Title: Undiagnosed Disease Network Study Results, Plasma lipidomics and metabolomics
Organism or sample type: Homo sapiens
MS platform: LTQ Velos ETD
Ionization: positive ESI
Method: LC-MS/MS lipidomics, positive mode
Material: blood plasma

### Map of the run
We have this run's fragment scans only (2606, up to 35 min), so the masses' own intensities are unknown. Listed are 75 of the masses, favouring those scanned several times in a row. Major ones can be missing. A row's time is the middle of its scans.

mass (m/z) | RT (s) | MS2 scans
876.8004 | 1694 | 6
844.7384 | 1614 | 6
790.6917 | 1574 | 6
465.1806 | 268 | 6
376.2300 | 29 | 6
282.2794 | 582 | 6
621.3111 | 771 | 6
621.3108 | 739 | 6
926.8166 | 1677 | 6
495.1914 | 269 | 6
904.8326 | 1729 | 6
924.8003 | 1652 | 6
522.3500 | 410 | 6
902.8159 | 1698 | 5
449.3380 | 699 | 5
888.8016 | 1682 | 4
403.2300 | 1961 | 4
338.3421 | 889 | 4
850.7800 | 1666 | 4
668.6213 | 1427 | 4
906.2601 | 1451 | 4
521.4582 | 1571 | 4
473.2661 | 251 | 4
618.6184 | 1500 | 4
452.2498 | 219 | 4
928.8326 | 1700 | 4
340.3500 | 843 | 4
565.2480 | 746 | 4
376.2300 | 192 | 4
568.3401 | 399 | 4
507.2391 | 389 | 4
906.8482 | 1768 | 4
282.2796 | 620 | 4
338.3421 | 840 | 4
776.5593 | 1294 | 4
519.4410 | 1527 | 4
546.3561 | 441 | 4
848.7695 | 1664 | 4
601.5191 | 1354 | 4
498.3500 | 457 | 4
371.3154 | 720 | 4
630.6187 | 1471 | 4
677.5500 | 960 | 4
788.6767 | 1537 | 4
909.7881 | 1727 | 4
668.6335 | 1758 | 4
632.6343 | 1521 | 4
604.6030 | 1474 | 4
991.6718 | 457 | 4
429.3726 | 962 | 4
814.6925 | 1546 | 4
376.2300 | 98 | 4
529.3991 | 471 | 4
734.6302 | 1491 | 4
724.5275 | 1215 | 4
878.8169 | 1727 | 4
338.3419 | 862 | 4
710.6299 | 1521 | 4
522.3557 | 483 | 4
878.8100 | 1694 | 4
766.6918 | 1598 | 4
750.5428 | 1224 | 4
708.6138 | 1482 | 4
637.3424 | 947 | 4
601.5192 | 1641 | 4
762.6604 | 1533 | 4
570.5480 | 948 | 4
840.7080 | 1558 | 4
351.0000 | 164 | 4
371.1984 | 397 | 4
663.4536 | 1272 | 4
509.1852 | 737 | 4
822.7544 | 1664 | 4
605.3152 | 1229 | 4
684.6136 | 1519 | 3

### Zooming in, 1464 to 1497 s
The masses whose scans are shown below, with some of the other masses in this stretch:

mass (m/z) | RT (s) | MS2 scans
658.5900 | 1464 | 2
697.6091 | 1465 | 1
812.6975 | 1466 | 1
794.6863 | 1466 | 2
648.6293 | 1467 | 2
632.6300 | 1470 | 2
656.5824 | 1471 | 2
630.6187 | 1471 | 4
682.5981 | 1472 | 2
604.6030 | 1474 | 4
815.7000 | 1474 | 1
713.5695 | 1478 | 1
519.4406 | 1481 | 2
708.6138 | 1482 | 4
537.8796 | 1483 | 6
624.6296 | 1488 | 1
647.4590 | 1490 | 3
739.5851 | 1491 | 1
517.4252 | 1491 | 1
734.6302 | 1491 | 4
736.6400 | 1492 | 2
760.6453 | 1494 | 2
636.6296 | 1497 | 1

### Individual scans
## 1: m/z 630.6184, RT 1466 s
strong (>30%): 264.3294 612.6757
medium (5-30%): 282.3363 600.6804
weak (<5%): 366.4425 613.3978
Ion formula probably C42H80NO2+. A better scan would help confirm this. Much of the strong signal is not assigned to this ion.

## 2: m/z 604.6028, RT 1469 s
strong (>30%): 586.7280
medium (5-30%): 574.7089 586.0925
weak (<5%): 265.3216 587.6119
Reads as inorganic or metal-containing ion. A better scan would help confirm this. (p = 0.78)

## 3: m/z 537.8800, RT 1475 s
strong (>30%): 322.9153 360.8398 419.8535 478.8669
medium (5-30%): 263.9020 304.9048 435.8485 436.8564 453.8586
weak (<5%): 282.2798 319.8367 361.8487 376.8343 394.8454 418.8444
Reads as inorganic or metal-containing ion. (p = 0.80)

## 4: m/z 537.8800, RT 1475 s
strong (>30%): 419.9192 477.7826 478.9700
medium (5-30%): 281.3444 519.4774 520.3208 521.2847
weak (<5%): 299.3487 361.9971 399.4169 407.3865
Reads as inorganic or metal-containing ion. A better scan would help confirm this. (p = 0.78)

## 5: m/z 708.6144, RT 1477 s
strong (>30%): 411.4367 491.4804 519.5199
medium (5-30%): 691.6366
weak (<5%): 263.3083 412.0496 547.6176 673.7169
Ion formula C43H82NO6+; adduct and structure open. A better scan would help confirm this.

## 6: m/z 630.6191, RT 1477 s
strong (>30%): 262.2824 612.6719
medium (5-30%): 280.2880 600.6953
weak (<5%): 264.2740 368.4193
Ion formula C42H80NO2+; adduct and structure open. A better scan would help confirm this. Much of the strong signal is not assigned to this ion.

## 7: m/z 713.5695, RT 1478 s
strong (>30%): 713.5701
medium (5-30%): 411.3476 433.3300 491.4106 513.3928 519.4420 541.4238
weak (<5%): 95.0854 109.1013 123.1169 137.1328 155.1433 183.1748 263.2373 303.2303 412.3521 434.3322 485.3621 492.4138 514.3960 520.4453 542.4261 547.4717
Ion formula probably C43H78NaO6+.
Peak assignments:
713.5701 precursor
541.4238 C33H58NaO4+
519.4420 C33H59O4+
513.3928 C31H54NaO4+
491.4106 C31H55O4+
485.3621 C29H50NaO4+
411.3476 C25H47O4+
303.2303 C18H32NaO2+
263.2373 C18H31O+
183.1748 C12H23O+
155.1433 C10H19O+
137.1328 C10H17+
123.1169 C9H15+
109.1013 C8H13+
95.0854 C7H11+

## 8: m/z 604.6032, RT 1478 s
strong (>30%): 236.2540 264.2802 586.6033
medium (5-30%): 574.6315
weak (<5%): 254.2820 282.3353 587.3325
Ion formula C40H78NO2+; adduct and structure open. A better scan would help confirm this. Much of the strong signal is not assigned to this ion.

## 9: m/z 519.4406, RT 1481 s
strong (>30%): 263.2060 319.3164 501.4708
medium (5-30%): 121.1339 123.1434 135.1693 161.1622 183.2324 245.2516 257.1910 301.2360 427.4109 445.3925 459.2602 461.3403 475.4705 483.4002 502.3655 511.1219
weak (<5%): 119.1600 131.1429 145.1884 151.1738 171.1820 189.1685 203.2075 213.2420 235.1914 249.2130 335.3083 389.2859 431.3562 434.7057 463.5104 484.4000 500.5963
Ion formula C33H59O4+; adduct and structure open. A better scan would help confirm this.

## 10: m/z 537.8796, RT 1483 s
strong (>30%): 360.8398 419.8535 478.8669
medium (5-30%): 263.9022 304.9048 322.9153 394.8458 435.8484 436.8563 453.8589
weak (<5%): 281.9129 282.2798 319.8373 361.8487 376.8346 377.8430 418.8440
Reads as inorganic or metal-containing ion. (p = 0.80)

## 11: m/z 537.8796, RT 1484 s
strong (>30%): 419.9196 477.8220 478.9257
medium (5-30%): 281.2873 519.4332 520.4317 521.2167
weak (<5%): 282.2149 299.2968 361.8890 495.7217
Reads as inorganic or metal-containing ion. (p = 0.80)

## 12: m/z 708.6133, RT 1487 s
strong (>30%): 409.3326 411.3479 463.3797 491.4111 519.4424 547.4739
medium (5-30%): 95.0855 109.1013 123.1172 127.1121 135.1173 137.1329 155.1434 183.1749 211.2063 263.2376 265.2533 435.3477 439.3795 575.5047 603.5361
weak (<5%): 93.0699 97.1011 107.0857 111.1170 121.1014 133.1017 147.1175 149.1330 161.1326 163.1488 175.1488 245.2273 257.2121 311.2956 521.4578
triacylglycerol; TG 40:2; C43H78O6; [M+NH4]+.
Peak assignments:
603.5361 C39H71O4+
575.5047 C37H67O4+
547.4739 C35H63O4+
519.4424 C33H59O4+
491.4111 C31H55O4+
463.3797 C29H51O4+
439.3795 C27H51O4+
435.3477 C27H47O4+
411.3479 C25H47O4+
409.3326 C25H45O4+
265.2533 C18H33O+
263.2376 C18H31O+
245.2273 C18H29+
211.2063 C14H27O+
183.1749 C12H23O+
155.1434 C10H19O+
137.1329 C10H17+
135.1173 C10H15+
127.1121 C8H15O+
123.1172 C9H15+
121.1014 C9H13+
109.1013 C8H13+
95.0855 C7H11+

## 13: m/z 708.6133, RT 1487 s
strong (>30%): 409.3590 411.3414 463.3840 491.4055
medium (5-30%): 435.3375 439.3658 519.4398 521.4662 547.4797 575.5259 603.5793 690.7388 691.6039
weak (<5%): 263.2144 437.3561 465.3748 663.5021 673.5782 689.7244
Ion formula C43H82NO6+; adduct and structure open.

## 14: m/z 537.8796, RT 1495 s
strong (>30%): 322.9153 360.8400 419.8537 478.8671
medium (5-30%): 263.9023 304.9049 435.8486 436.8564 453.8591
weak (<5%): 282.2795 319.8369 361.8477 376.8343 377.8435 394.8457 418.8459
Reads as inorganic or metal-containing ion. (p = 0.80)

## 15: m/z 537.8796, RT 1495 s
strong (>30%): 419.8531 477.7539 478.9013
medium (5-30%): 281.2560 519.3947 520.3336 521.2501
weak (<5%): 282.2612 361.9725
Reads as inorganic or metal-containing ion. A better scan would help confirm this. (p = 0.78)

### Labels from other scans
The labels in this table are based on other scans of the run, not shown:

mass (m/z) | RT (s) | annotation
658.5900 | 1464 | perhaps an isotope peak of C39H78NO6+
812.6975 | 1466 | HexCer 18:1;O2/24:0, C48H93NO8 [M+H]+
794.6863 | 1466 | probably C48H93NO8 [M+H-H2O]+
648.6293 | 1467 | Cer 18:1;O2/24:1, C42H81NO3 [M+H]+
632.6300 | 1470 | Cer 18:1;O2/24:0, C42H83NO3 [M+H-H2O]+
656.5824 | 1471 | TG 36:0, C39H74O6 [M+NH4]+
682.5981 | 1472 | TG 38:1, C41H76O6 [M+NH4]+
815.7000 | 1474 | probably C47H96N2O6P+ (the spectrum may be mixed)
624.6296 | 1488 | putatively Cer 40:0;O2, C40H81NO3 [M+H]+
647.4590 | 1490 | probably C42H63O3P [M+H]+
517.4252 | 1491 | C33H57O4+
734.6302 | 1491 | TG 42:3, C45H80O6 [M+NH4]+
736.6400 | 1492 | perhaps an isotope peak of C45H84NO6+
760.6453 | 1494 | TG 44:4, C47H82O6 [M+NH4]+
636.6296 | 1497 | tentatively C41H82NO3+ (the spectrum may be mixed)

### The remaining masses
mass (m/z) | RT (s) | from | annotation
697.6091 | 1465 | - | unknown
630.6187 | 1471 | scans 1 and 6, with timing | probably [M+H-H2O]+ of the molecule that gives 648.6293 (Cer 18:1;O2/24:1)
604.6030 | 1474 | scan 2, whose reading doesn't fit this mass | unknown
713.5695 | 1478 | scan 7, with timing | probably [M+Na]+ of the molecule that gives 708.6138 (TG 40:2)
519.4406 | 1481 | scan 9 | probably C33H59O4+
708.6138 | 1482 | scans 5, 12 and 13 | TG 40:2, C43H78O6 [M+NH4]+
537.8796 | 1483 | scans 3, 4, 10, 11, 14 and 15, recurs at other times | probably an inorganic or metal-containing ion (perhaps background, or a peak's tail)
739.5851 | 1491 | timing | probably [M+Na]+ of the molecule that gives 734.6302 (TG 42:3)

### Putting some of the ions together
- At 1467 s, 2 masses probably come from one molecule, Cer 18:1;O2/24:1 (C42H81NO3): 648.6293 [M+H]+ and 630.6187 [M+H-H2O]+.
- At 1482 s, 2 masses probably come from one molecule, TG 40:2 (C43H78O6): 708.6138 [M+NH4]+ and 713.5695 [M+Na]+.
- At 1491 s, 2 masses probably come from one molecule, TG 42:3 (C45H80O6): 734.6302 [M+NH4]+ and 739.5851 [M+Na]+.